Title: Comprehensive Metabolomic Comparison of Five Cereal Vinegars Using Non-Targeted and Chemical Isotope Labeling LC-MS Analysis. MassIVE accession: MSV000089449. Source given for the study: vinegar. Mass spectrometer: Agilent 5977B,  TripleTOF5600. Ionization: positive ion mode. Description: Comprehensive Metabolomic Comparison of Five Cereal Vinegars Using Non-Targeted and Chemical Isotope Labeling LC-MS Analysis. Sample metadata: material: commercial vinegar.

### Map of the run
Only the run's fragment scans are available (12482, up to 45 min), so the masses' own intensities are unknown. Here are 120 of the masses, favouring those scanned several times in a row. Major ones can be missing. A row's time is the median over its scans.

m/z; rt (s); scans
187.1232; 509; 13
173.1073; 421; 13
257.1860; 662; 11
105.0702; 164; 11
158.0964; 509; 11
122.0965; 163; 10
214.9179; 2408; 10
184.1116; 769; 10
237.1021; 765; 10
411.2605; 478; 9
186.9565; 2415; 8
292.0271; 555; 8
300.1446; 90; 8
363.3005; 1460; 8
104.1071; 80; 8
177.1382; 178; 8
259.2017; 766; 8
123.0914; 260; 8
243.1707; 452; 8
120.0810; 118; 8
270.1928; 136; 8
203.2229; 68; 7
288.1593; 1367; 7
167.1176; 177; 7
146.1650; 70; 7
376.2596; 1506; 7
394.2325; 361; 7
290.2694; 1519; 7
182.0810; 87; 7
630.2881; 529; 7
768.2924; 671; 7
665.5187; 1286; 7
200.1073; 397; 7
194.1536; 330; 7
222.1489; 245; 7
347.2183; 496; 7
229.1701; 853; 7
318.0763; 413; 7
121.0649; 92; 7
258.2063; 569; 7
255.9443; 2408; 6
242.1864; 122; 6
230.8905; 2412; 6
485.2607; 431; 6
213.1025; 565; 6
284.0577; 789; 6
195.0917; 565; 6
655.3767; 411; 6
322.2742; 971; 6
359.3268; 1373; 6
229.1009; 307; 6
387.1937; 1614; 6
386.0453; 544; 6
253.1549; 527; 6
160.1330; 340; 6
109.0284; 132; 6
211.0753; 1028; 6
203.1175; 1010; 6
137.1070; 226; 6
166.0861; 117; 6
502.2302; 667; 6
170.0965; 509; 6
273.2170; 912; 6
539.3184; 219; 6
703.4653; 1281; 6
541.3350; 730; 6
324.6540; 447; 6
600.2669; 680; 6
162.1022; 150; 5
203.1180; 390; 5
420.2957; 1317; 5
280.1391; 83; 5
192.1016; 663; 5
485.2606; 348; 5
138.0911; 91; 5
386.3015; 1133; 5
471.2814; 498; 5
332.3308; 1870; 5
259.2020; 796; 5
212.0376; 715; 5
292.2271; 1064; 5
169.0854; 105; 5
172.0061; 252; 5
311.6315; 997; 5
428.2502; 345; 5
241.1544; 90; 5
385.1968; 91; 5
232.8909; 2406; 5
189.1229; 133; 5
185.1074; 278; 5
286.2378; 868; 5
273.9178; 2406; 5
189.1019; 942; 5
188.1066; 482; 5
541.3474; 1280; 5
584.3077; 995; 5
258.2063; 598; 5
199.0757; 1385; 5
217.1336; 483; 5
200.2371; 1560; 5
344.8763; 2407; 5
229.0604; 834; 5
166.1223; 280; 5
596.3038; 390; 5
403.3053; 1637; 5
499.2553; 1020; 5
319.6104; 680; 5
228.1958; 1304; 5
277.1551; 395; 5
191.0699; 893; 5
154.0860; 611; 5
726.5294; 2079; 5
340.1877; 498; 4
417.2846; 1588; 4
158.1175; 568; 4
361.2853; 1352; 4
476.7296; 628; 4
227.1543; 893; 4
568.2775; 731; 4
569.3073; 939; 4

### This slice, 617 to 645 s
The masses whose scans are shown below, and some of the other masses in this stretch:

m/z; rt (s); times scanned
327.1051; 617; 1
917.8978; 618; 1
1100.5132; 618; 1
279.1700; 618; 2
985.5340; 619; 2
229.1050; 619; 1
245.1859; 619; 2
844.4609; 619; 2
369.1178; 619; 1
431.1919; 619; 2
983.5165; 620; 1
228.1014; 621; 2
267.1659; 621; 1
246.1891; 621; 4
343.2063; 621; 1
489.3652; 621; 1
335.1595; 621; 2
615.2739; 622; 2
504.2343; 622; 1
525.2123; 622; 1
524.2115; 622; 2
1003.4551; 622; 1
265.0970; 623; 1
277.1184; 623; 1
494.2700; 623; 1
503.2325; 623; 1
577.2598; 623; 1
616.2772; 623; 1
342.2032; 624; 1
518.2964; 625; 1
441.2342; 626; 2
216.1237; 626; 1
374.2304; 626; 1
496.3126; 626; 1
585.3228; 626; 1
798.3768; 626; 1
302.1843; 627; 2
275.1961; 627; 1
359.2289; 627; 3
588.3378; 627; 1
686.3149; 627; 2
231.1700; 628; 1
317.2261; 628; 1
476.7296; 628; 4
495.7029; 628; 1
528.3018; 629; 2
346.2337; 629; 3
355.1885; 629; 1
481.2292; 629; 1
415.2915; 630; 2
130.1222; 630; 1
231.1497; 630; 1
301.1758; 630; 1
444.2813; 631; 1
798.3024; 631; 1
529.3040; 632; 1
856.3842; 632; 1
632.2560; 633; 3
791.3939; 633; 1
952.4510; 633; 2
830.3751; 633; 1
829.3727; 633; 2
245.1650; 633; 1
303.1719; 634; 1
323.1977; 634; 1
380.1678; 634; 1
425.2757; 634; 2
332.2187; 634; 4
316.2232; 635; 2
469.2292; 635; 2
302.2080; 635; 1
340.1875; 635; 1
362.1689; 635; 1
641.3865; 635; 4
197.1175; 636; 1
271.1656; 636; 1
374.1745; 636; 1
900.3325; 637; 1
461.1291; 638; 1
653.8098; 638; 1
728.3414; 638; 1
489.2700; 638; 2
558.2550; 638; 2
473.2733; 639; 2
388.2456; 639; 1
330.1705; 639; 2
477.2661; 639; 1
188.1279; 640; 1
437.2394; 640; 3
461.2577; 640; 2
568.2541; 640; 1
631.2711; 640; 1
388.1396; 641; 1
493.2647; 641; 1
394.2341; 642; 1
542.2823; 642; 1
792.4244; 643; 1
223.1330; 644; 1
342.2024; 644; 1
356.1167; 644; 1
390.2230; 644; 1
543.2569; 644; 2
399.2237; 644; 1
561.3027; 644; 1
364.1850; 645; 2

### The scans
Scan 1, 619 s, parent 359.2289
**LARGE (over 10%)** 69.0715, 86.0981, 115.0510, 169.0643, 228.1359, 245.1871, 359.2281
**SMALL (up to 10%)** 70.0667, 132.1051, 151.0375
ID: Composition C16H31N4O5+; not identified further. A better scan would help confirm this. Much of the strong signal is not assigned to this ion.

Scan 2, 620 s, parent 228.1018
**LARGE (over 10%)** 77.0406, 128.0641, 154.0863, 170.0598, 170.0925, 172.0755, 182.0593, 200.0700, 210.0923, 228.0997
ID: Mass differences fit H2O to 210.0923. Tentative formulas, best first: C14H14NO2+, score 0.96. Under C14H14NO2+: assigned product ions: 210.0923 C14H12NO+, 200.0700 C12H10NO2+, 182.0593 C12H8NO+, 172.0755 C11H10NO+, 170.0598 C11H8NO+. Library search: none.

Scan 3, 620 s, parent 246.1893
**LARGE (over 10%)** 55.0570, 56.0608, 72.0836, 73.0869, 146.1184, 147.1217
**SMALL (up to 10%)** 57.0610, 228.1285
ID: Ion formula probably C12H25N2O3+. The selected precursor is its M+1 isotope peak.

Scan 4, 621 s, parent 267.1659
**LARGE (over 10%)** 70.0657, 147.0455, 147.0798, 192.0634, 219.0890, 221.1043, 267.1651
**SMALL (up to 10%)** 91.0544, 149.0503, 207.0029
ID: Fragments with one fitting formula: 70.0657 C4H8N+. Possible markers: 70.0657 (proline immonium). Formula: undetermined. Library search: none.

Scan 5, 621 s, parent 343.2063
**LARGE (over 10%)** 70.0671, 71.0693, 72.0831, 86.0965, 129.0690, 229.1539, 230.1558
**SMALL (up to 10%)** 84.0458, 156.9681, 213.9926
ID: Fragments with one fitting formula: 86.0965 C5H12N+, 84.0458 C4H6NO+. Formula: undetermined. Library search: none.

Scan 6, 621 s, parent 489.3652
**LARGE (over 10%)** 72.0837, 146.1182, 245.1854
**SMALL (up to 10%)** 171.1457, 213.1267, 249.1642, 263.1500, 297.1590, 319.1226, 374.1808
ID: Composition C24H49N4O6+; not identified further. Confidence 0.99. Likely class: Carboxylic acids and derivatives.
Fragment ions: m/z 146.1182 C7H16NO2+; m/z 245.1854 C12H25N2O3+; m/z 249.1642 C19H21+

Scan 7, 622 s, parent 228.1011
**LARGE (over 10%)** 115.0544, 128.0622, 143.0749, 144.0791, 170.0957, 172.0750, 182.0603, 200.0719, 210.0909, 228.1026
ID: C14H14NO2+; most likely C14H13NO2 as [M+H]+. No structure assigned.

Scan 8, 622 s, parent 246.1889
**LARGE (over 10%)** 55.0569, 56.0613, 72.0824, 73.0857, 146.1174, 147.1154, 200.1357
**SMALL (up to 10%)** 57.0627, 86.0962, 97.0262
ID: Ion formula probably C12H25N2O3+. The selected precursor is its M+1 isotope peak.

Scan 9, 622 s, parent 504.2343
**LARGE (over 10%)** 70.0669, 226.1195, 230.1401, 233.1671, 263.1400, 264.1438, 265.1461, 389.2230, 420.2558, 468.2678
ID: Formula: undetermined. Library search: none.

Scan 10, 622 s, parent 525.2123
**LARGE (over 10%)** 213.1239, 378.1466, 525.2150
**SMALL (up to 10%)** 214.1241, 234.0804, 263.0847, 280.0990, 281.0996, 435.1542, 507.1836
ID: C24H31N5NaO7+; most likely C24H31N5O7 as [M+Na]+. No structure assigned. The selected precursor is its M+1 isotope peak. Confidence 0.79.

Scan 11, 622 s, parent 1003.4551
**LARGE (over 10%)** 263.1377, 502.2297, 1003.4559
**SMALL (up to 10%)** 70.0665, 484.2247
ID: Ion formula probably C48H63N10O14+. This ion alone may not settle the call. Confidence 0.67.

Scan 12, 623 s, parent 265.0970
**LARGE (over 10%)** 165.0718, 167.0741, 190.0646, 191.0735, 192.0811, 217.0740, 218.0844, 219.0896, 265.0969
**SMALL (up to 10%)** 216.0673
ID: C16H13N2O2+; most likely C16H12N2O2 as [M+H]+. No structure assigned. Confidence 0.97.
Fragment ions: m/z 167.0741 C12H9N+•; m/z 190.0646 C14H8N+; m/z 191.0735 C14H9N+•; m/z 192.0811 C14H10N+; m/z 218.0844 C15H10N2+•; m/z 265.0969 precursor
Structure candidates for C16H12N2O2 [M+H]+, most likely first: Perlolyrine, OCc1ccc(-c2nccc3c2[nH]c2ccccc23)o1 (0.09); [2-(9H-pyrido[3,4-b]indol-1-yl)furan-3-yl]methanol, OCc1ccoc1-c1nccc2c1[nH]c1ccccc12 (0.04); other (0.87)

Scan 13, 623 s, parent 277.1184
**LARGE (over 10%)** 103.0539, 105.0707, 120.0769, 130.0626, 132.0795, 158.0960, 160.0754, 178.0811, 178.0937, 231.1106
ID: C14H17N2O4+; most likely C14H16N2O4 as [M+H]+. No structure assigned. Confidence 0.93.
Fragment ions: m/z 103.0539 C8H7+; m/z 105.0707 C8H9+; m/z 158.0960 C11H12N+; m/z 160.0754 C10H10NO+
Structure candidates for C14H16N2O4 [M+H]+, most likely first: 2-(4-carbamoyl-2-oxopyrrolidin-1-yl)-3-phenylpropanoic acid, NC(=O)C1CC(=O)N(C(Cc2ccccc2)C(=O)O)C1 (0.17); other (0.83)

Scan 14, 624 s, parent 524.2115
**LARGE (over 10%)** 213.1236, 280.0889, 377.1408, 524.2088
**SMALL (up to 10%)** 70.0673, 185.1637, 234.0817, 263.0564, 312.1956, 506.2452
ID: C24H31N5NaO7+; most likely C24H31N5O7 as [M+Na]+. No structure assigned. Confidence 0.94.
Fragment ions: m/z 213.1236 C10H17N2O3+; m/z 524.2088 precursor
Structure candidates for C24H31N5O7 [M+Na]+, most likely first: NC(=O)CCC(NC(=O)C1CCC(=O)N1)C(=O)N1CCCC1C(=O)NC(Cc1ccccc1)C(=O)O (in silico) (0.11); other (0.89)

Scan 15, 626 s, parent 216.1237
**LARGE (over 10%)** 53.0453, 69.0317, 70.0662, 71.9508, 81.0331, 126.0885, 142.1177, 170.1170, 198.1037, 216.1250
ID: Mass differences fit C6H10O4 to 70.0662. Tentative formulas, best first: C10H18NO4+, score 0.68. The first would be C10H17NO4 as [M+H]+. Under C10H18NO4+: assigned ions: 170.1170 C9H16NO2+, 81.0331 C5H5O+, 70.0662 C4H8N+. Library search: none.

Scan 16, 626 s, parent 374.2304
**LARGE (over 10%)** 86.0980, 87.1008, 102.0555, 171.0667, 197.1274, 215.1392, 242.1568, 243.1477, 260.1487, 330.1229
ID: Ion formula probably C17H32N3O6+. A better scan would help confirm this.

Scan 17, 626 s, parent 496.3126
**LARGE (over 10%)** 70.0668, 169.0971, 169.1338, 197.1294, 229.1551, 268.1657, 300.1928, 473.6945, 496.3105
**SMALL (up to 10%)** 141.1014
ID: C24H42N5O6+; most likely C24H41N5O6 as [M+H]+. No structure assigned. Confidence 0.99. Likely class: Polypeptides.
Fragment ions: m/z 169.0971 C8H13N2O2+; m/z 169.1338 C9H17N2O+; m/z 197.1294 C10H17N2O2+; m/z 229.1551 C11H21N2O3+; m/z 268.1657 C13H22N3O3+; m/z 300.1928 C14H26N3O4+; m/z 496.3105 precursor

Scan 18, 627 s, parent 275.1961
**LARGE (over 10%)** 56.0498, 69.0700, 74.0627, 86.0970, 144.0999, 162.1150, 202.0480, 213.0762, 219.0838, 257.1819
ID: Ion formula probably C13H27N2O4+. Confidence 0.64. Likely class: Carboxylic acids and derivatives.
Fragment ions: m/z 56.0498 C3H6N+; m/z 69.0700 C5H9+; m/z 86.0970 C5H12N+; m/z 162.1150 C10H14N2+•

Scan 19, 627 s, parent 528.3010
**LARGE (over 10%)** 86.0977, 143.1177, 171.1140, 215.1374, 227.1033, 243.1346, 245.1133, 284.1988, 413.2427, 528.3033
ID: C24H42N5O8+; most likely C24H41N5O8 as [M+H]+. No structure assigned. Confidence 0.97.
Fragment ions: m/z 86.0977 C5H12N+; m/z 143.1177 C7H15N2O+; m/z 171.1140 C8H15N2O2+; m/z 227.1033 C10H15N2O4+; m/z 243.1346 C11H19N2O4+; m/z 245.1133 C10H17N2O5+; m/z 284.1988 C14H26N3O3+; m/z 413.2427 C19H33N4O6+; m/z 528.3033 precursor

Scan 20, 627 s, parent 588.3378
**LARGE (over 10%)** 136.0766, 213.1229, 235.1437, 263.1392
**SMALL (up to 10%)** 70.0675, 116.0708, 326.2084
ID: C30H46N5O7+; most likely C30H45N5O7 as [M+H]+. No structure assigned. Confidence 0.99. Likely class: Polypeptides.
Fragment ions: m/z 136.0766 C8H10NO+; m/z 263.1392 C14H19N2O3+; m/z 326.2084 C16H28N3O4+
Structure candidates for C30H45N5O7 [M+H]+, most likely first: CCC(C)C(NC(=O)C(NC(=O)C(N)Cc1ccc(O)cc1)C(C)C)C(=O)N1CCCC1C(=O)N1CCCC1C(=O)O (in silico) (0.14); CC(C)CC(NC(=O)C(NC(=O)C(N)Cc1ccc(O)cc1)C(C)C)C(=O)N1CCCC1C(=O)N1CCCC1C(=O)O (in silico) (0.07); other (0.79)

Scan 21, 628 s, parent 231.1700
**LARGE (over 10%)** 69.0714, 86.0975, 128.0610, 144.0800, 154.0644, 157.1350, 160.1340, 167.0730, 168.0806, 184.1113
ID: Ion formula probably C11H23N2O3+. Much of the strong signal is not assigned to this ion.

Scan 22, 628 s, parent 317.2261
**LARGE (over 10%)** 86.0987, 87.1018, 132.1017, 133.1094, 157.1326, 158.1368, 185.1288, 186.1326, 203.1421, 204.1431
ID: Ion formula probably C15H30N3O4+. The selected precursor is its M+1 isotope peak.

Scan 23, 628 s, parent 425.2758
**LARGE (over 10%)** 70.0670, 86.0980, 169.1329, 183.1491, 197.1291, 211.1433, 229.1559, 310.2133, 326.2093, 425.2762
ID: C21H37N4O5+; most likely C21H36N4O5 as [M+H]+. No structure assigned. Confidence 0.95.
Fragment ions: m/z 169.1329 C9H17N2O+; m/z 183.1491 C10H19N2O+; m/z 197.1291 C10H17N2O2+; m/z 211.1433 C11H19N2O2+; m/z 229.1559 C11H21N2O3+; m/z 310.2133 C16H28N3O3+; m/z 326.2093 C16H28N3O4+; m/z 425.2762 precursor
Structure candidates for C21H36N4O5 [M+H]+, most likely first: CC(C)CC(N)C(=O)N1CCCC1C(=O)NC(C(=O)N1CCCC1C(=O)O)C(C)C (in silico) (0.14); CCC(C)C(N)C(=O)N1CCCC1C(=O)NC(C(=O)N1CCCC1C(=O)O)C(C)C (in silico) (0.04); other (0.82)

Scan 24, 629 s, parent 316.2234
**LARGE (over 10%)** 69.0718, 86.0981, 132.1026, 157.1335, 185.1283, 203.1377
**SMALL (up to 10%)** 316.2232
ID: Composition C15H30N3O4+; not identified further. A better scan would help confirm this.

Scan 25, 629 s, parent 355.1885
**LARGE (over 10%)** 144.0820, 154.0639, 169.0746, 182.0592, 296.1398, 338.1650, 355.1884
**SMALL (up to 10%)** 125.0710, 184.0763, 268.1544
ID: C18H23N6O2+; most likely C18H22N6O2 as [M+H]+. No structure assigned. Confidence 0.92.
Fragment ions: m/z 125.0710 C6H9N2O+; m/z 144.0820 C10H10N+; m/z 184.0763 C12H10NO+; m/z 296.1398 C17H18N3O2+; m/z 355.1884 precursor
Structure candidates for C18H22N6O2 [M+H]+, most likely first: NC(N)=NCCCC1NC(=O)C2Cc3c([nH]c4ccccc34)CN2C1=O (0.52); other (0.48)

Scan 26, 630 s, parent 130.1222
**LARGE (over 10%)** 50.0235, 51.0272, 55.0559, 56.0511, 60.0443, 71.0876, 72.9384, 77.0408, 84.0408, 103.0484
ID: C7H16NO+; most likely C7H15NO as [M+H]+. No structure assigned. Much of the strong signal is not assigned to this ion.

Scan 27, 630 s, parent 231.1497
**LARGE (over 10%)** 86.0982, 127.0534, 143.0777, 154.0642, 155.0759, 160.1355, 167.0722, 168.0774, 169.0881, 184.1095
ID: Ion formula probably C14H19N2O+. Much of the strong signal is not assigned to this ion.

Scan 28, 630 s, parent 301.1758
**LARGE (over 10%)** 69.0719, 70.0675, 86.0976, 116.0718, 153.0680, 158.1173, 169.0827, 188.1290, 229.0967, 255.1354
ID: C14H25N2O5+; most likely C14H24N2O5 as [M+H]+. No structure assigned. Confidence 0.95. Likely class: Carboxylic acids and derivatives.
Fragment ions: m/z 86.0976 C5H12N+; m/z 116.0718 C5H10NO2+; m/z 158.1173 C8H16NO2+; m/z 169.0827 C4H13N2O5+; m/z 188.1290 C9H18NO3+; m/z 229.0967 C10H15NO5+•; m/z 255.1354 C12H19N2O4+
Structure candidates for C14H24N2O5 [M+H]+, most likely first: CCC(C)C(NC(=O)C(C)O)C(=O)N1CCCC1C(=O)O (in silico) (0.14); other (0.86)

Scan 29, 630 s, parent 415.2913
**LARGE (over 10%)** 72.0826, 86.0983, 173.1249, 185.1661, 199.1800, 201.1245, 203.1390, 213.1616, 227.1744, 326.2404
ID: C20H39N4O5+; most likely C20H38N4O5 as [M+H]+. No structure assigned. Confidence 0.93.
Fragment ions: m/z 185.1661 C10H21N2O+; m/z 199.1800 C11H23N2O+; m/z 201.1245 C9H17N2O3+; m/z 203.1390 C9H19N2O3+; m/z 213.1616 C11H21N2O2+; m/z 227.1744 C12H23N2O2+

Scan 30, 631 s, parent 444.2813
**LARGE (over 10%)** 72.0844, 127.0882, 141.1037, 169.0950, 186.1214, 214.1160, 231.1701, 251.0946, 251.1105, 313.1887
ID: Ion formula probably C20H38N5O6+.

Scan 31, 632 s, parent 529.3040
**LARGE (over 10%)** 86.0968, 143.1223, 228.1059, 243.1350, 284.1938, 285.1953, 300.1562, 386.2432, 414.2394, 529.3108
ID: C24H42N5O8+; most likely C24H41N5O8 as [M+H]+. No structure assigned. The selected precursor is its M+1 isotope peak. Confidence 0.77.

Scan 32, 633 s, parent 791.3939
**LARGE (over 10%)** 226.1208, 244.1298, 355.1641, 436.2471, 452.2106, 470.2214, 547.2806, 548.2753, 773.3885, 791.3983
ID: Mass differences fit H2O to 773.3885. Formula: undetermined. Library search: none.

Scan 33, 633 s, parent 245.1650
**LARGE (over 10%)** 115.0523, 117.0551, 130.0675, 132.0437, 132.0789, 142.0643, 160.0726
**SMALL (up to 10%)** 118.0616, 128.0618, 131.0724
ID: Formula: undetermined. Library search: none.

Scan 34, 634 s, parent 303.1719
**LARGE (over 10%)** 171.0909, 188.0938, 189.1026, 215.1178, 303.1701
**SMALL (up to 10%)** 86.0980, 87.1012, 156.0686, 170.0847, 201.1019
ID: Reads as calcium adduct ion (CaC14H28N2ONa+). Confidence 0.53.

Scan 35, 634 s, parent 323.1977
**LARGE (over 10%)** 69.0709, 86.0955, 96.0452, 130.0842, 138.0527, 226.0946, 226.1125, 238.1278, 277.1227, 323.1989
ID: Composition C17H27N2O4+; not identified further. A better scan would help confirm this.

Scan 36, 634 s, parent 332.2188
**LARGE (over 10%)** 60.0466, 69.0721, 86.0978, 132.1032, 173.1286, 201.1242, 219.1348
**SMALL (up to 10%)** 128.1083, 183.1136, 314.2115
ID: C15H30N3O5+; most likely C15H29N3O5 as [M+H]+. No structure assigned. Confidence 1.00.
Fragment ions: m/z 86.0978 C5H12N+; m/z 128.1083 C7H14NO+; m/z 132.1032 C6H14NO2+; m/z 173.1286 C8H17N2O2+; m/z 201.1242 C9H17N2O3+; m/z 219.1348 C9H19N2O4+
Structure candidates for C15H29N3O5 [M+H]+, most likely first: Ile-Ser-Ile, CCC(C)C(N)C(=O)NC(CO)C(=O)NC(C(=O)O)C(C)CC (0.11); Leu-Ser-Leu, CC(C)CC(N)C(=O)NC(CO)C(=O)NC(CC(C)C)C(=O)O (0.06); Ile-Ser-Leu, CCC(C)C(N)C(=O)NC(CO)C(=O)NC(CC(C)C)C(=O)O (0.04); Leu-Ser-Ile, CCC(C)C(NC(=O)C(CO)NC(=O)C(N)CC(C)C)C(=O)O (0.04); other (0.75)

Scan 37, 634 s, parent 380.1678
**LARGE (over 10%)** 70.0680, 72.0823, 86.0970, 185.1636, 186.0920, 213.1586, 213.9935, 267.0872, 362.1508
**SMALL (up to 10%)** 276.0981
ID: Fragments with one fitting formula: 86.0970 C5H12N+. Possible markers: 86.0970 (leucine or isoleucine immonium). Formula: undetermined. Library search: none.

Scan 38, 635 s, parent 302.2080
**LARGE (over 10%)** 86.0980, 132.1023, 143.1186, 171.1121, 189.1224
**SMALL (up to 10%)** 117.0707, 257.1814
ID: Ion formula probably C14H28N3O4+. The call may need more than this one scan.

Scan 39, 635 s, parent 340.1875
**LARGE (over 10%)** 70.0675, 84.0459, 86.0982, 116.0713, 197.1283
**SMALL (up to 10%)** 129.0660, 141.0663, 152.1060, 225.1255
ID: [M+H]+ of C16H25N3O5; a weak lead is CCC(C)C(NC(=O)C1CCC(=O)N1)C(=O)N1CCCC1C(=O)O or something close to it.

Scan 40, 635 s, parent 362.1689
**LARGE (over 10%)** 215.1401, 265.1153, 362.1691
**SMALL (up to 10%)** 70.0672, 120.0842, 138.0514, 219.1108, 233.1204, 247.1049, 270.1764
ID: Elutes with scan 39, and the two masses fit one molecule, C16H25N3O5, as [M+H]+ there and [M+Na]+ here. [M+Na]+ of C16H25N3O5; a weak lead is CCC(C)C(NC(=O)C1CCC(=O)N1)C(=O)N1CCCC1C(=O)O or something close to it. This ion alone may not settle the call. Confidence 0.55.
Fragment ions: m/z 219.1108 C10H16N2NaO2+; m/z 247.1049 C11H16N2NaO3+; m/z 265.1153 C11H18N2NaO4+; m/z 362.1691 precursor

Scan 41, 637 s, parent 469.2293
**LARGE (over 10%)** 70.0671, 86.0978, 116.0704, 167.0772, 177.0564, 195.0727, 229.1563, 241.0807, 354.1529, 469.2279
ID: Ion formula probably C21H33N4O8+. Confidence 0.60.
Fragment ions: m/z 86.0978 C5H12N+; m/z 116.0704 C5H10NO2+; m/z 177.0564 C10H9O3+; m/z 195.0727 C4H11N4O5+; m/z 229.1563 C11H21N2O3+; m/z 354.1529 C15H22N4O6+•; m/z 469.2279 precursor
Structure candidates for C21H32N4O8 [M+H]+, most likely first: CC(C)CC(NC(=O)C(CCC(=O)O)NC(=O)C1CCC(=O)N1)C(=O)N1CCCC1C(=O)O (in silico) (0.10); other (0.90)

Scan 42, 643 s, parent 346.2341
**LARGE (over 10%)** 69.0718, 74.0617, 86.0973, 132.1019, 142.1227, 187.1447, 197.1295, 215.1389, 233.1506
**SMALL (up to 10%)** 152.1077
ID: C16H32N3O5+; most likely C16H31N3O5 as [M+H]+. No structure assigned. Confidence 0.97. Likely class: Polypeptides.
Fragment ions: m/z 86.0973 C5H12N+; m/z 132.1019 C6H14NO2+; m/z 142.1227 C8H16NO+; m/z 152.1077 C9H14NO+; m/z 187.1447 C9H19N2O2+; m/z 197.1295 C10H17N2O2+; m/z 215.1389 C10H19N2O3+; m/z 233.1506 C10H21N2O4+
Structure candidates for C16H31N3O5 [M+H]+, most likely first: Thr-Ile-Ile, CCC(C)C(NC(=O)C(NC(=O)C(N)C(C)O)C(C)CC)C(=O)O (0.13); Thr-Ile-Leu, CCC(C)C(NC(=O)C(N)C(C)O)C(=O)NC(CC(C)C)C(=O)O (0.07); Thr-Leu-Ile, CCC(C)C(NC(=O)C(CC(C)C)NC(=O)C(N)C(C)O)C(=O)O (0.05); other (0.75)

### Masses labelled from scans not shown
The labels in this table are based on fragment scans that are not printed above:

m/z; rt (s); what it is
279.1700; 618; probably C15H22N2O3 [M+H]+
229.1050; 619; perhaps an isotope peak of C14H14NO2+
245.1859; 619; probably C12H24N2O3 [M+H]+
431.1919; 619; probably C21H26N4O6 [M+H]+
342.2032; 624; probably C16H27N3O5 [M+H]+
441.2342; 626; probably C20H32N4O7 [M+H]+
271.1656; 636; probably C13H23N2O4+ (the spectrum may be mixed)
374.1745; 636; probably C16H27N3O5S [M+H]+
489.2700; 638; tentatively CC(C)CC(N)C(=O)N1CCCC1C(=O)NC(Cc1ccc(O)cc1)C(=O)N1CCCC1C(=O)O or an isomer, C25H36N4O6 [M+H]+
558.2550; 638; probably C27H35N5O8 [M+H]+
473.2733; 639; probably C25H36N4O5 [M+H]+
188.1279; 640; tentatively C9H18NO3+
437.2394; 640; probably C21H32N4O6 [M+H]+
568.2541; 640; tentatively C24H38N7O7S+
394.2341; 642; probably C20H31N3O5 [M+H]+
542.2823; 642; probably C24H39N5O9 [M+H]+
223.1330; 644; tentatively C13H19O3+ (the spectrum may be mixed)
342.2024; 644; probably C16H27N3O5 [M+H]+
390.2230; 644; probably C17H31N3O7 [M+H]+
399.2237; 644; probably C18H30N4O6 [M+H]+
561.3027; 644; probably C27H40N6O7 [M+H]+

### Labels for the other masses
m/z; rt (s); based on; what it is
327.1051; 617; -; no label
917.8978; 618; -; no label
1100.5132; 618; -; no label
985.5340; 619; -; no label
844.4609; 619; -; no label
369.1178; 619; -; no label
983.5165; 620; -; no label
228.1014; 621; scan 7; probably C14H13NO2 [M+H]+
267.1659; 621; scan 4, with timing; probably [M+Na]+ of the molecule that gives 245.1859 (C12H24N2O3)
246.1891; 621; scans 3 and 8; perhaps an isotope peak of C12H25N2O3+
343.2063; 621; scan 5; no label
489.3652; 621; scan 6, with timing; probably [2M+H]+ of the molecule that gives 245.1859 (C12H24N2O3)
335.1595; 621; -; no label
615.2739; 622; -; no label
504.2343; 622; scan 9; no label
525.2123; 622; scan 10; perhaps an isotope peak of C24H31N5NaO7+
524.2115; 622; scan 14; probably C24H31N5O7 [M+Na]+
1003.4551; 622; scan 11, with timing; probably [2M+H]+ of the molecule that gives 524.2115 (C24H31N5O7)
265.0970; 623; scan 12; probably C16H12N2O2 [M+H]+
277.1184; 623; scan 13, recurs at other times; probably C14H16N2O4 [M+H]+ (perhaps background, or a peak's tail)
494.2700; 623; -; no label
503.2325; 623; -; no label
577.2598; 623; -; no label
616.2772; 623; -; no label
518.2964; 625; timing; probably [M+Na]+ of the molecule that gives 496.3126 (C24H41N5O6)
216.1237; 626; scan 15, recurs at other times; no label (perhaps background, or a peak's tail)
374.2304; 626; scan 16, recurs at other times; tentatively C17H32N3O6+ (perhaps background, or a peak's tail)
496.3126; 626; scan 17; probably C24H41N5O6 [M+H]+
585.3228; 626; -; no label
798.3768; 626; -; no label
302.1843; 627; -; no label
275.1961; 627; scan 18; tentatively C13H27N2O4+
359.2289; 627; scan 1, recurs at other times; probably C16H31N4O5+ (the spectrum may be mixed) (perhaps background, or a peak's tail)
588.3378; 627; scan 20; probably C30H45N5O7 [M+H]+
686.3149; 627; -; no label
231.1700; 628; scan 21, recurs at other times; tentatively C11H23N2O3+ (the spectrum may be mixed) (perhaps background, or a peak's tail)
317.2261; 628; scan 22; perhaps an isotope peak of C15H30N3O4+
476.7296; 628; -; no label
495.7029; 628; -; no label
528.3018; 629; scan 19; probably C24H41N5O8 [M+H]+
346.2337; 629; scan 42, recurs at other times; probably C16H31N3O5 [M+H]+ (perhaps background, or a peak's tail)
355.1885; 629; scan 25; probably C18H22N6O2 [M+H]+
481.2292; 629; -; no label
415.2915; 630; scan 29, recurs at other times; probably C20H38N4O5 [M+H]+ (perhaps background, or a peak's tail)
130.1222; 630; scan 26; probably C7H15NO [M+H]+ (the spectrum may be mixed)
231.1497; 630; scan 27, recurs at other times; tentatively C14H19N2O+ (the spectrum may be mixed) (perhaps background, or a peak's tail)
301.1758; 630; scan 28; probably C14H24N2O5 [M+H]+
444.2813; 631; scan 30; tentatively C20H38N5O6+
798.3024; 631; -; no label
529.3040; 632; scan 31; perhaps an isotope peak of C24H42N5O8+
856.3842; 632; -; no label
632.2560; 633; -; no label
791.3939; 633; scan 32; no label
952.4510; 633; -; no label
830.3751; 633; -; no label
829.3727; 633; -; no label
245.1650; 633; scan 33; no label
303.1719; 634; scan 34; probably a calcium adduct ion
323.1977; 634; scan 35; probably C17H27N2O4+
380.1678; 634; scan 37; no label
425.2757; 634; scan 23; probably C21H36N4O5 [M+H]+
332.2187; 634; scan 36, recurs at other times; probably C15H29N3O5 [M+H]+ (perhaps background, or a peak's tail)
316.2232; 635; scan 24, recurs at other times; probably C15H30N3O4+ (perhaps background, or a peak's tail)
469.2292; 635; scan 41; tentatively C21H33N4O8+
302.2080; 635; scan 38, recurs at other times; tentatively C14H28N3O4+ (perhaps background, or a peak's tail)
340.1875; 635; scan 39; tentatively CCC(C)C(NC(=O)C1CCC(=O)N1)C(=O)N1CCCC1C(=O)O or an isomer, C16H25N3O5 [M+H]+
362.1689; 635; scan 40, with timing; probably [M+Na]+ of the molecule that gives 340.1875 (tentatively CCC(C)C(NC(=O)C1CCC(=O)N1)C(=O)N1CCCC1C(=O)O or an isomer)
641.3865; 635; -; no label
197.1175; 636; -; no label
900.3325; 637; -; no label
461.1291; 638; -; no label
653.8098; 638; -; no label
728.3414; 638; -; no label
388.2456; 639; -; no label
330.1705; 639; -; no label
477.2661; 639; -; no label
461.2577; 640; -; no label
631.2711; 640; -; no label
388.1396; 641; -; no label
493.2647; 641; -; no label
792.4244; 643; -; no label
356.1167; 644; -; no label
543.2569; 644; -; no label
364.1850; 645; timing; probably [M+Na]+ of the molecule that gives 342.2024 (C16H27N3O5)

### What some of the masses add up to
- At 619 s, 3 masses probably come from one molecule, C12H24N2O3: 245.1859 [M+H]+, 267.1659 [M+Na]+ and 489.3652 [2M+H]+.
- At 622 s, 2 masses probably come from one molecule, C24H31N5O7: 524.2115 [M+Na]+ and 1003.4551 [2M+H]+.
- At 626 s, 2 masses probably come from one molecule, C24H41N5O6: 496.3126 [M+H]+ and 518.2964 [M+Na]+.
- At 635 s, 2 masses probably come from one molecule, tentatively CCC(C)C(NC(=O)C1CCC(=O)N1)C(=O)N1CCCC1C(=O)O or an isomer (C16H25N3O5): 340.1875 [M+H]+ and 362.1689 [M+Na]+.
- At 644 s, 2 masses probably come from one molecule, C16H27N3O5: 342.2024 [M+H]+ and 364.1850 [M+Na]+.